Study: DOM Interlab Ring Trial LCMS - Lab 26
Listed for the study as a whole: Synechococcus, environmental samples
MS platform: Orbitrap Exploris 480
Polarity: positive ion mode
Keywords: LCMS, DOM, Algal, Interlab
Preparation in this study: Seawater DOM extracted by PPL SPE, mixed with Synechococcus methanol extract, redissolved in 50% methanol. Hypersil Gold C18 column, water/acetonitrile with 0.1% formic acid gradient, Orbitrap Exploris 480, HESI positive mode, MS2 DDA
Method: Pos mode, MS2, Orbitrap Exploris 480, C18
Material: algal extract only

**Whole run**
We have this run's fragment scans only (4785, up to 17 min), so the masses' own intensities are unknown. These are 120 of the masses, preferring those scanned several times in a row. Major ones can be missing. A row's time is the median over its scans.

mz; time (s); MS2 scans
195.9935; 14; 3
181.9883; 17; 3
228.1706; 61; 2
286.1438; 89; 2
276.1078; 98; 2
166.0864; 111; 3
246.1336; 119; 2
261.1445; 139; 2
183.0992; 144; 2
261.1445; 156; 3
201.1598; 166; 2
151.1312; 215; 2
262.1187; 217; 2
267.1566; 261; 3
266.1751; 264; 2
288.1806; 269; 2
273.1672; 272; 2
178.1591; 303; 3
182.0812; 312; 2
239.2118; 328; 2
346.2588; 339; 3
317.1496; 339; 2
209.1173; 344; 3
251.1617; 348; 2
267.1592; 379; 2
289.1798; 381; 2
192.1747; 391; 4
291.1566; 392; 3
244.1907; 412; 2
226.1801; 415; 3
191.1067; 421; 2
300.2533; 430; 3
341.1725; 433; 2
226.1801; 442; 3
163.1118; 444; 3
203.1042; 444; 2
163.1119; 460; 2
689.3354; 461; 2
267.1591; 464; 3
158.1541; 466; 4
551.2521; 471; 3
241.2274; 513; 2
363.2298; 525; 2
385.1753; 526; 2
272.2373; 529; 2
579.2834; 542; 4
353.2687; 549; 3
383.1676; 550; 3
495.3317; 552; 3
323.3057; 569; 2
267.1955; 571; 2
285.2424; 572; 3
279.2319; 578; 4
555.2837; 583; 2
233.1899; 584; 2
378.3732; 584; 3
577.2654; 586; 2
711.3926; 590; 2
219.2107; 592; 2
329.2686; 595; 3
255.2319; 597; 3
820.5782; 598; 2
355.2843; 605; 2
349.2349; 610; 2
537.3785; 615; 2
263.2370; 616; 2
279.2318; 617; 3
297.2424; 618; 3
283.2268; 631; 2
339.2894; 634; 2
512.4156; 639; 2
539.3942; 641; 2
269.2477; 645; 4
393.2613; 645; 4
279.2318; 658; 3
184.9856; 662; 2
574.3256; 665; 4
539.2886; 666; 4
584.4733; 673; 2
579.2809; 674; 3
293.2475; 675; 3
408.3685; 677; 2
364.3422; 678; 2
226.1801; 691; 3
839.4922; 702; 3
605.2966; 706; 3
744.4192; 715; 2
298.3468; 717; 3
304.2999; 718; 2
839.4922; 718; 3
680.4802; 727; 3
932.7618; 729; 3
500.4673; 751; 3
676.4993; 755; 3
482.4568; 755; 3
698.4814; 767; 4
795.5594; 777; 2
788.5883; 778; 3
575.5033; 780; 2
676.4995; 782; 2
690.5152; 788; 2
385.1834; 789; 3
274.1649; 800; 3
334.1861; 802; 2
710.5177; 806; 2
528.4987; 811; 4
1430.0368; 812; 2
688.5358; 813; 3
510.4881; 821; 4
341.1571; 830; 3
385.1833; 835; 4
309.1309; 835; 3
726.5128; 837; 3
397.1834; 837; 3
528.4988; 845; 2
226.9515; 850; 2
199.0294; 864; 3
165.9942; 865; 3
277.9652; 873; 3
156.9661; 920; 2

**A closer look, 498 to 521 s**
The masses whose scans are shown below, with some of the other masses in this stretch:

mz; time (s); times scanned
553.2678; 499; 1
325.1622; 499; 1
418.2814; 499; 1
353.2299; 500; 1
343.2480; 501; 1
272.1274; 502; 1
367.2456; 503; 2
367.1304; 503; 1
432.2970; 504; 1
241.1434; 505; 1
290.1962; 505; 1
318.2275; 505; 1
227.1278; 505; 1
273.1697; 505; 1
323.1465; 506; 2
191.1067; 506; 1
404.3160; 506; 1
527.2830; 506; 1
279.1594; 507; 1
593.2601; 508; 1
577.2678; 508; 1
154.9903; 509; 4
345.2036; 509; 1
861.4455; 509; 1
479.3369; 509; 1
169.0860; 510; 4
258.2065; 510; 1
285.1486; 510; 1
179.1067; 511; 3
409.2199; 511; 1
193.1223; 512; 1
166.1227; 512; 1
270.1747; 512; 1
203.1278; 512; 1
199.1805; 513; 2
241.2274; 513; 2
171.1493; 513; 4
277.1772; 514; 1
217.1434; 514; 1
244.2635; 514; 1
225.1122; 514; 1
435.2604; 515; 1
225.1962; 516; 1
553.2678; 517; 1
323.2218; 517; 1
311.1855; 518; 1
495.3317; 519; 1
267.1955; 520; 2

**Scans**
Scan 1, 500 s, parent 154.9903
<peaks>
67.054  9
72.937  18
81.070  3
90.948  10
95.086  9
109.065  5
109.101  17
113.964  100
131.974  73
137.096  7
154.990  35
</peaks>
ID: Likely iron adduct ion: FeC4H7N2O+. Confidence 0.92.

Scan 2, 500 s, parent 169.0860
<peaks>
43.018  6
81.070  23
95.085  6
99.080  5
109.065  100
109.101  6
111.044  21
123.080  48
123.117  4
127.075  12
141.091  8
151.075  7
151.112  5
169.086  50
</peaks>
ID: Ion C9H13O3+, likely [M+H]+ of C9H12O3; structure open. Confidence 0.83.
Ranked candidates for C9H12O3 [M+H]+:
3-methyl-2-(3-oxobutyl)-2H-furan-5-one, CC(=O)CCC1OC(=O)C=C1C, p=27%
3,5-dimethyl-5-(2-oxopropyl)furan-2-one, CC(=O)CC1(C)C=C(C)C(=O)O1, p=14%
CC(=O)CCC1=C(C)COC1=O (in silico), p=5%
other, p=54%
Annotated peaks:
43.018 C2H3O+
81.070 C6H9+ (C3H4O3 lost)
95.085 C7H11+ (C2H2O3 lost)
99.080 C6H11O+ (C3H2O2 lost)
109.065 C7H9O+ (C2H4O2 lost)
111.044 C6H7O2+ (C3H6O lost)
123.080 C8H11O+ (CH2O2 lost)
127.075 C7H11O2+ (C2H2O lost)
141.091 C8H13O2+ (CO lost)
151.075 C9H11O2+ (H2O lost)
169.086 C9H13O3+ (precursor)

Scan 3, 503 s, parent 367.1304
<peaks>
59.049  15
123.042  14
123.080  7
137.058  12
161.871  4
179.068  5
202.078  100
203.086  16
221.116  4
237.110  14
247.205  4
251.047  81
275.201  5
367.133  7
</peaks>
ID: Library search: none. Tentative formulas, best first: C23H20NaO3+ 0.16. By mass alone: 123.080 C8H11O+, 59.049 C3H7O+.

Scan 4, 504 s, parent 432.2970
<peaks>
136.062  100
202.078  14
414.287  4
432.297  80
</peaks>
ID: Ion C23H38N5O3+, likely [M+H]+ of C23H37N5O3; structure open. Confidence 0.91. Likely class: Imidazopyrimidines. A better scan would help confirm this.
Ranked candidates for C23H37N5O3 [M+H]+:
O=C(O)CCCCCCCCCCCCCCCCC(=O)Nc1ncnc2nc[nH]c12 (in silico), p=13%
9-(6-aminopurin-9-yl)-8-oxooctadecanoic acid, CCCCCCCCCC(C(=O)CCCCCCC(=O)O)n1cnc2c(N)ncnc21, p=4%
10-(6-aminopurin-9-yl)-8-oxooctadecanoic acid, CCCCCCCCC(CC(=O)CCCCCCC(=O)O)n1cnc2c(N)ncnc21, p=3%
other, p=80%
Annotated peaks:
136.062 C5H6N5+
432.297 C23H38N5O3+ (precursor)

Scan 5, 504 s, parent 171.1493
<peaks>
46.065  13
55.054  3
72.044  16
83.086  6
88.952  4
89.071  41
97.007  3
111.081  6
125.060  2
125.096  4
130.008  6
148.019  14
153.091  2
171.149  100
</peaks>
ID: Ion C9H19N2O+, likely [M+H]+ of C9H18N2O; structure open. Confidence 0.96.
Ranked candidates for C9H18N2O [M+H]+:
3-Cyclohexyl-1,1-dimethylurea, CN(C)C(=O)NC1CCCCC1, p=44%
other, p=56%
Annotated peaks:
46.065 C2H8N+
55.054 C4H7+
72.044 C3H6NO+ (C6H13N lost)
83.086 C6H11+ (C3H8N2O lost)
89.071 C3H9N2O+ (C6H10 lost)
111.081 C7H11O+ (C2H8N2 lost)
125.096 C8H13O+ (CH6N2 lost)
171.149 C9H19N2O+ (precursor)

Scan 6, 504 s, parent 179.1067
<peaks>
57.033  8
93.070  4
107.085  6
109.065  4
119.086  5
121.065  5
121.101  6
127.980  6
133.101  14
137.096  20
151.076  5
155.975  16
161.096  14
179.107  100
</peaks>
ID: Ion formula C11H15O2+; adduct and structure open. Confidence 1.00.
Annotated peaks:
57.033 C3H5O+
93.070 C7H9+ (C4H6O2 lost)
107.085 C8H11+ (C3H4O2 lost)
109.065 C7H9O+ (C4H6O lost)
119.086 C9H11+ (C2H4O2 lost)
121.065 C8H9O+ (C3H6O lost)
121.101 C9H13+ (C2H2O2 lost)
133.101 C10H13+ (CH2O2 lost)
137.096 C9H13O+ (C2H2O lost)
151.076 C9H11O2+ (C2H4 lost)
161.096 C11H13O+ (H2O lost)
179.107 C11H15O2+ (precursor)

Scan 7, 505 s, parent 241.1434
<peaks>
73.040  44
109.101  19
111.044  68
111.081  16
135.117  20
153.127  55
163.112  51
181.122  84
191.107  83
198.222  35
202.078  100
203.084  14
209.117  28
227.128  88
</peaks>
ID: Ion formula C13H21O4+; adduct and structure open. Confidence 0.99.
Ranked candidates for C13H20O4 [M+H]+:
methyl 7-(3-hydroxy-5-oxocyclopenten-1-yl)heptanoate, COC(=O)CCCCCCC1=CC(O)CC1=O, p=9%
methyl 7-(2,5-dioxocyclopentyl)heptanoate, COC(=O)CCCCCCC1C(=O)CCC1=O, p=9%
methyl 7-(2-methyl-5-oxo-2H-furan-4-yl)heptanoate, COC(=O)CCCCCCC1=CC(C)OC1=O, p=4%
methyl 7-(4-hydroxy-5-oxocyclopenten-1-yl)heptanoate, COC(=O)CCCCCCC1=CCC(O)C1=O, p=4%
other, p=74%
Annotated peaks:
109.101 C8H13+
111.044 C6H7O2+
111.081 C7H11O+
135.117 C10H15+
153.127 C10H17O+ (C3H4O3 lost)
163.112 C11H15O+ (C2H6O3 lost)
181.122 C11H17O2+ (C2H4O2 lost)
191.107 C12H15O2+
209.117 C12H17O3+ (CH4O lost)
227.128 C12H19O4+ (CH2 lost)

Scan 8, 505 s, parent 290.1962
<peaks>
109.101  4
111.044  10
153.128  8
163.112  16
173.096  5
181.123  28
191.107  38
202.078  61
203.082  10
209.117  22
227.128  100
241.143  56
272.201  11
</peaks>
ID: Ion C14H28NO5+, likely [M+NH4]+ of C14H24O5; structure open. Confidence 0.96.
Annotated peaks:
109.101 C8H13+
111.044 C6H7O2+
153.128 C10H17O+
163.112 C11H15O+
173.096 C12H13O+
181.123 C11H17O2+
191.107 C12H15O2+
209.117 C12H17O3+
227.128 C12H19O4+
241.143 C13H21O4+

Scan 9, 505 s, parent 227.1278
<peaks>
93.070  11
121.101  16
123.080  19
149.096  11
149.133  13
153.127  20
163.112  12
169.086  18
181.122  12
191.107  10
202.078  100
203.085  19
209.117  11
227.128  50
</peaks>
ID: Ion C12H19O4+, likely [M+H]+ of C12H18O4; structure open. Confidence 0.94.
Annotated peaks:
93.070 C7H9+
121.101 C9H13+
123.080 C8H11O+
149.096 C10H13O+ (C2H6O3 lost)
149.133 C11H17+ (CH2O4 lost)
153.127 C10H17O+ (C2H2O3 lost)
163.112 C11H15O+ (CH2O2 + H2O lost)
169.086 C9H13O3+ (C3H6O lost)
181.122 C11H17O2+ (CH2O2 lost)
191.107 C12H15O2+ (2 H2O lost)
209.117 C12H17O3+ (H2O lost)
227.128 C12H19O4+ (precursor)

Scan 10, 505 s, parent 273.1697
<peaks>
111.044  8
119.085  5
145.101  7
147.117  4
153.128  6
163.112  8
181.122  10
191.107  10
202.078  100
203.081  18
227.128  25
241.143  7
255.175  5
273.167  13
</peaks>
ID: Elutes with scan 8, and the two masses fit one molecule, C14H24O5, as [M+NH4]+ there and [M+H]+ here. That would make the ion C14H25O5+.

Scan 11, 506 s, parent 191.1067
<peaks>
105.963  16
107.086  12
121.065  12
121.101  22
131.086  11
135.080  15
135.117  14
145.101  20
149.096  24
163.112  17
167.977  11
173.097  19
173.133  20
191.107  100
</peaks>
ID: Ion formula C12H15O2+; adduct and structure open. Confidence 1.00.
Annotated peaks:
107.086 C8H11+ (C4H4O2 lost)
121.065 C8H9O+ (C4H6O lost)
121.101 C9H13+ (C3H2O2 lost)
131.086 C10H11+ (C2H4O2 lost)
135.080 C9H11O+ (C3H4O lost)
135.117 C10H15+ (C2O2 lost)
145.101 C11H13+ (CH2O2 lost)
149.096 C10H13O+ (C2H2O lost)
163.112 C11H15O+ (CO lost)
173.097 C12H13O+ (H2O lost)
191.107 C12H15O2+ (precursor)

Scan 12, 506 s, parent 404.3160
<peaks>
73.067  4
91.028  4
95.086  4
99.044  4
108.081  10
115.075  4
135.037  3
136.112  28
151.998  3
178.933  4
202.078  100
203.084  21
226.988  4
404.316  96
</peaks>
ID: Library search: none. Tentative formulas, best first: C25H42NO3+ 0.72. Top candidate: [M+H]+ of C25H41NO3. Assuming C25H42NO3+: assigned product ions: 136.112 C9H14N+, 108.081 C7H10N+, 95.086 C7H11+.

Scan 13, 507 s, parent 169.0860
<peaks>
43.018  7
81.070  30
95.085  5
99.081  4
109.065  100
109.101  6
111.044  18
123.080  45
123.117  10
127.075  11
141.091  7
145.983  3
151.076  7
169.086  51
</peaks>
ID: Ion formula C9H13O3+; adduct and structure open. Confidence 1.00.
Annotated peaks:
43.018 C2H3O+
81.070 C6H9+ (C3H4O3 lost)
95.085 C7H11+ (C2H2O3 lost)
109.065 C7H9O+ (C2H4O2 lost)
111.044 C6H7O2+ (C3H6O lost)
123.080 C8H11O+ (CH2O2 lost)
127.075 C7H11O2+ (C2H2O lost)
141.091 C8H13O2+ (CO lost)
151.076 C9H11O2+ (H2O lost)
169.086 C9H13O3+ (precursor)

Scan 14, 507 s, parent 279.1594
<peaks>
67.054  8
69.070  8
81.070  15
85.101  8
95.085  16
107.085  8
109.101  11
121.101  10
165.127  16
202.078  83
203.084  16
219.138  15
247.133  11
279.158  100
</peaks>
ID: Tentative composition C16H23O4+.

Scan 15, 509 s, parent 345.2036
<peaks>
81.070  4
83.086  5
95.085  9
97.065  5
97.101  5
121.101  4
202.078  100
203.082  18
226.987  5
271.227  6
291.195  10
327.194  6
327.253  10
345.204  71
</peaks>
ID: Ion formula C19H30NaO4+; adduct and structure open. This ion alone may not settle the call. Much of the strong signal is not assigned to this ion.

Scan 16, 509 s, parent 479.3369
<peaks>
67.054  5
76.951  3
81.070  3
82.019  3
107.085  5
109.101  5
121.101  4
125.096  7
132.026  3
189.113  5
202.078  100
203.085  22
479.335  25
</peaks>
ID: Level 4: C28H47O6+.
Annotated peaks:
67.054 C5H7+
107.085 C8H11+
109.101 C8H13+
121.101 C9H13+
125.096 C8H13O+
189.113 C9H17O4+
479.335 C28H47O6+ (precursor)

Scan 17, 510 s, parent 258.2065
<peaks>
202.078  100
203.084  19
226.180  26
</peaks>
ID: Ion formula C14H28NO3+; adduct and structure open. A better scan would help confirm this. Much of the strong signal is not assigned to this ion.

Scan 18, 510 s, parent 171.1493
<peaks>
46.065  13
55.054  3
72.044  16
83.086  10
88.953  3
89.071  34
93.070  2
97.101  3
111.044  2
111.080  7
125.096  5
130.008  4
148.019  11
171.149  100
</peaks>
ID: Ion C9H19N2O+, likely [M+H]+ of C9H18N2O; structure open. Confidence 0.98.
Ranked candidates for C9H18N2O [M+H]+:
3-Cyclohexyl-1,1-dimethylurea, CN(C)C(=O)NC1CCCCC1, p=45%
other, p=55%
Annotated peaks:
46.065 C2H8N+
55.054 C4H7+
72.044 C3H6NO+ (C6H13N lost)
83.086 C6H11+ (C3H8N2O lost)
89.071 C3H9N2O+ (C6H10 lost)
93.070 C7H9+
97.101 C7H13+ (C2H6N2O lost)
111.080 C7H11O+ (C2H8N2 lost)
125.096 C8H13O+ (CH6N2 lost)
171.149 C9H19N2O+ (precursor)

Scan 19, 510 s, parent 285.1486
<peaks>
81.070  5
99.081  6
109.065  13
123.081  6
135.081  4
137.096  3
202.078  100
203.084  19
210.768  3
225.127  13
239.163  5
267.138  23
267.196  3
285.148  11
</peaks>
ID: Ion C18H21O3+, likely [M+H]+ of C18H20O3; structure open. Confidence 0.72.
Annotated peaks:
81.070 C6H9+
99.081 C6H11O+
109.065 C7H9O+
123.081 C8H11O+
135.081 C9H11O+
225.127 C16H17O+ (C2H4O2 lost)
267.138 C18H19O2+ (H2O lost)
285.148 C18H21O3+ (precursor)

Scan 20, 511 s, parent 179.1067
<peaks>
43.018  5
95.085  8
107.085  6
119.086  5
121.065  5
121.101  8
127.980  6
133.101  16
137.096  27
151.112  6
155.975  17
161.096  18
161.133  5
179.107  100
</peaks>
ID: Ion formula C11H15O2+; adduct and structure open. Confidence 1.00.
Annotated peaks:
43.018 C2H3O+
95.085 C7H11+ (C4H4O2 lost)
107.085 C8H11+ (C3H4O2 lost)
119.086 C9H11+ (C2H4O2 lost)
121.065 C8H9O+ (C3H6O lost)
121.101 C9H13+ (C2H2O2 lost)
133.101 C10H13+ (CH2O2 lost)
137.096 C9H13O+ (C2H2O lost)
151.112 C10H15O+ (CO lost)
161.096 C11H13O+ (H2O lost)
179.107 C11H15O2+ (precursor)

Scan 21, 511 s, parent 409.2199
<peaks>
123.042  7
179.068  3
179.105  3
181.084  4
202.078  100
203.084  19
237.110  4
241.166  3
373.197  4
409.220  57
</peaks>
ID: Tentative composition C20H34NaO7+. The call may need more than this one scan.

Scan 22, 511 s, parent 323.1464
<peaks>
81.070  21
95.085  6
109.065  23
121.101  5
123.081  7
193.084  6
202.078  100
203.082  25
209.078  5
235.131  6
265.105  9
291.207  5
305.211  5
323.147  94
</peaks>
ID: Tentative composition C15H24NaO6+.

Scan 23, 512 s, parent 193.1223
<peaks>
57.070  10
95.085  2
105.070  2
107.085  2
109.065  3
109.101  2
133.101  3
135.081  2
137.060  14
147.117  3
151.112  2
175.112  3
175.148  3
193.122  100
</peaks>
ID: Ion formula C12H17O2+; adduct and structure open. Confidence 0.99.
Annotated peaks:
57.070 C4H9+
95.085 C7H11+ (C5H6O2 lost)
105.070 C8H9+ (C4H8O2 lost)
107.085 C8H11+ (C4H6O2 lost)
109.065 C7H9O+ (C5H8O lost)
109.101 C8H13+ (C4H4O2 lost)
133.101 C10H13+ (C2H4O2 lost)
135.081 C9H11O+ (C3H6O lost)
137.060 C8H9O2+ (C4H8 lost)
147.117 C11H15+ (CH2O2 lost)
151.112 C10H15O+ (C2H2O lost)
175.112 C12H15O+ (H2O lost)
193.122 C12H17O2+ (precursor)

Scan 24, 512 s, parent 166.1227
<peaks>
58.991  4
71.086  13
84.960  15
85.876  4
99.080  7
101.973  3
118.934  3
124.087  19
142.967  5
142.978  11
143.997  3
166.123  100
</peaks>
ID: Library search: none. No confident formula. By mass alone: 124.087 C6H10N3+, 99.080 C6H11O+, 71.086 C5H11+.

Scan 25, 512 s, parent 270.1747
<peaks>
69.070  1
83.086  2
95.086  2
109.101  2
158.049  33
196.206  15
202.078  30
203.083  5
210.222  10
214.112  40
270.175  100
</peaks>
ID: Tentative composition C12H24N5S+. The call may need more than this one scan. Confidence 0.56.
Ranked candidates for C12H23N5S [M+H]+:
CSc1nc(NC(C)(C)C)nc(NC(C)(C)C)n1, p=27%
other, p=73%
Annotated peaks:
83.086 C6H11+
95.086 C7H11+
109.101 C8H13+
214.112 C8H16N5S+ (C4H8 lost)
270.175 C12H24N5S+ (precursor)

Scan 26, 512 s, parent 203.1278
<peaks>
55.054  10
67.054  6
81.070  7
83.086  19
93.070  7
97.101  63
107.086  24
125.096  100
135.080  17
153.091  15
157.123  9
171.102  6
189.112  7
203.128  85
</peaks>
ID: Ion formula C10H19O4+; adduct and structure open. May be an in-source fragment. Confidence 1.00.
Annotated peaks:
55.054 C4H7+
67.054 C5H7+
81.070 C6H9+
83.086 C6H11+
93.070 C7H9+
97.101 C7H13+
107.086 C8H11+
125.096 C8H13O+ (C2H6O3 lost)
135.080 C9H11O+
153.091 C9H13O2+
157.123 C9H17O2+ (CH2O2 lost)
171.102 C9H15O3+ (CH4O lost)
189.112 C9H17O4+ (CH2 lost)
203.128 C10H19O4+ (precursor)

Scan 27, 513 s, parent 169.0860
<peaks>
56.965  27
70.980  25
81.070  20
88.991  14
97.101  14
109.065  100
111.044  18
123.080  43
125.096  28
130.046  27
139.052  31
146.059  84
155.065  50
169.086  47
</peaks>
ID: Ion C9H13O3+, likely [M+H]+ of C9H12O3; structure open.

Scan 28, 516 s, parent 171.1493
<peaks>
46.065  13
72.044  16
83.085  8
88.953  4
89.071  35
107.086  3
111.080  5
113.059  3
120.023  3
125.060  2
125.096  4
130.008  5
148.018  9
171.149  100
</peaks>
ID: Ion C9H19N2O+, likely [M+H]+ of C9H18N2O; structure open. Confidence 0.97.
Ranked candidates for C9H18N2O [M+H]+:
3-Cyclohexyl-1,1-dimethylurea, CN(C)C(=O)NC1CCCCC1, p=44%
other, p=56%
Annotated peaks:
46.065 C2H8N+
72.044 C3H6NO+ (C6H13N lost)
83.085 C6H11+ (C3H8N2O lost)
89.071 C3H9N2O+ (C6H10 lost)
107.086 C8H11+
111.080 C7H11O+ (C2H8N2 lost)
125.096 C8H13O+ (CH6N2 lost)
171.149 C9H19N2O+ (precursor)

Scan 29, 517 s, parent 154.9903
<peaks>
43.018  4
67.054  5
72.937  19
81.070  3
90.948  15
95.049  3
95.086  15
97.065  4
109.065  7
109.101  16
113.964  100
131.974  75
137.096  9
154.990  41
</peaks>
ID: Likely iron adduct ion: FeC4H7N2O+. Confidence 0.92.

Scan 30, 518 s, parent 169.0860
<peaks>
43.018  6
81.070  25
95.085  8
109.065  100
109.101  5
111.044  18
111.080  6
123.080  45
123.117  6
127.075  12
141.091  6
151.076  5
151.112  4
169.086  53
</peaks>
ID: Ion C9H13O3+, likely [M+H]+ of C9H12O3; structure open. Confidence 0.83.
Ranked candidates for C9H12O3 [M+H]+:
3-methyl-2-(3-oxobutyl)-2H-furan-5-one, CC(=O)CCC1OC(=O)C=C1C, p=27%
3,5-dimethyl-5-(2-oxopropyl)furan-2-one, CC(=O)CC1(C)C=C(C)C(=O)O1, p=14%
CC(=O)CCC1=C(C)COC1=O (in silico), p=5%
other, p=54%
Annotated peaks:
43.018 C2H3O+
81.070 C6H9+ (C3H4O3 lost)
95.085 C7H11+ (C2H2O3 lost)
109.065 C7H9O+ (C2H4O2 lost)
111.044 C6H7O2+ (C3H6O lost)
111.080 C7H11O+ (C2H2O2 lost)
123.080 C8H11O+ (CH2O2 lost)
127.075 C7H11O2+ (C2H2O lost)
141.091 C8H13O2+ (CO lost)
151.076 C9H11O2+ (H2O lost)
169.086 C9H13O3+ (precursor)

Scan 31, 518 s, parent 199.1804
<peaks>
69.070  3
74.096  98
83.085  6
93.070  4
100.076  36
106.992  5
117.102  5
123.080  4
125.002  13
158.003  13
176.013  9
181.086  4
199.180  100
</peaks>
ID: [M+H]+ of C11H22N2O; a weak lead is 3-cyclohexyl-1,1-diethylurea, CCN(CC)C(=O)NC1CCCCC1 or something close to it. Confidence 0.50. Likely class: Organic carbonic acids and derivatives.
Ranked candidates for C11H22N2O [M+H]+:
3-cyclohexyl-1,1-diethylurea, CCN(CC)C(=O)NC1CCCCC1, p=47%
other, p=53%
Annotated peaks:
74.096 C4H12N+
83.085 C6H11+
93.070 C7H9+
100.076 C5H10NO+ (C6H13N lost)
117.102 C5H13N2O+ (C6H10 lost)
199.180 C11H23N2O+ (precursor)

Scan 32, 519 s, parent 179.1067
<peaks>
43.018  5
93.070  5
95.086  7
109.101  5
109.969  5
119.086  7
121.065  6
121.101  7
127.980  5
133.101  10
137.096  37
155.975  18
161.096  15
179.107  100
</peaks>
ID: Ion formula C11H15O2+; adduct and structure open. Confidence 1.00.
Annotated peaks:
43.018 C2H3O+
93.070 C7H9+ (C4H6O2 lost)
95.086 C7H11+ (C4H4O2 lost)
109.101 C8H13+ (C3H2O2 lost)
119.086 C9H11+ (C2H4O2 lost)
121.065 C8H9O+ (C3H6O lost)
121.101 C9H13+ (C2H2O2 lost)
133.101 C10H13+ (CH2O2 lost)
137.096 C9H13O+ (C2H2O lost)
161.096 C11H13O+ (H2O lost)
179.107 C11H15O2+ (precursor)

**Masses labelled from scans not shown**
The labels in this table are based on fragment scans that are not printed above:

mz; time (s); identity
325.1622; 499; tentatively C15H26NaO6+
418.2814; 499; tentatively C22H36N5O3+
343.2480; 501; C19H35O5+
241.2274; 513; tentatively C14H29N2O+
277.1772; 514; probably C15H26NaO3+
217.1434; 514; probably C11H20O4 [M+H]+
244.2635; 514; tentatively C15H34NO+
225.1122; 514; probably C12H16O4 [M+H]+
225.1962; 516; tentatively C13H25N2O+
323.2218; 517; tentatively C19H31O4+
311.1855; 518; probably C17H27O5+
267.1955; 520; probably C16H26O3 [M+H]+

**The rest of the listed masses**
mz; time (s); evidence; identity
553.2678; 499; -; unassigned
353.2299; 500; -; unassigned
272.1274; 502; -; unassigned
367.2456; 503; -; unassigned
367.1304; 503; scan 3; unassigned
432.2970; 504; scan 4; probably C23H37N5O3 [M+H]+
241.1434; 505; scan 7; C13H21O4+
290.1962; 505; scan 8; probably C14H24O5 [M+NH4]+
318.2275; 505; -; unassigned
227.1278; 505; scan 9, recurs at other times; probably C12H18O4 [M+H]+ (perhaps background, or a peak's tail)
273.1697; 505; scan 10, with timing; probably [M+H]+ of the molecule that gives 290.1962 (C14H24O5)
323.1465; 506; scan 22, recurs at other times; tentatively C15H24NaO6+ (perhaps background, or a peak's tail)
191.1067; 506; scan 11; C12H15O2+
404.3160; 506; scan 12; unassigned
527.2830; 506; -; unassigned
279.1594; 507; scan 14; tentatively C16H23O4+
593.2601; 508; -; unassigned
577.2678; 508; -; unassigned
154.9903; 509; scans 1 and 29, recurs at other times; probably an iron adduct ion (perhaps background, or a peak's tail)
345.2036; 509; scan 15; probably C19H30NaO4+ (the spectrum may be mixed)
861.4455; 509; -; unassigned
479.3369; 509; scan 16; C28H47O6+
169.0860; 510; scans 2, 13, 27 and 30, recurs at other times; probably C9H12O3 [M+H]+ (perhaps background, or a peak's tail)
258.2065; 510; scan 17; probably C14H28NO3+ (the spectrum may be mixed)
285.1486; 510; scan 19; probably C18H20O3 [M+H]+
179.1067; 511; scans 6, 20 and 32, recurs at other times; C11H15O2+ (perhaps background, or a peak's tail)
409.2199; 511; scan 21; tentatively C20H34NaO7+
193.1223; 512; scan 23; C12H17O2+
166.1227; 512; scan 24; unassigned
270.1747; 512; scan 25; tentatively C12H24N5S+
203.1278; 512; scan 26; C10H19O4+
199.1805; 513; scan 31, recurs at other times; tentatively 3-cyclohexyl-1,1-diethylurea or an isomer, C11H22N2O [M+H]+ (perhaps background, or a peak's tail)
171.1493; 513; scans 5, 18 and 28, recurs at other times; probably C9H18N2O [M+H]+ (perhaps background, or a peak's tail)
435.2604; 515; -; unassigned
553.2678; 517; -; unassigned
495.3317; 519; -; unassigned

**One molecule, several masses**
- At 505 s, 2 masses probably come from one molecule, C14H24O5: 290.1962 [M+NH4]+ and 273.1697 [M+H]+.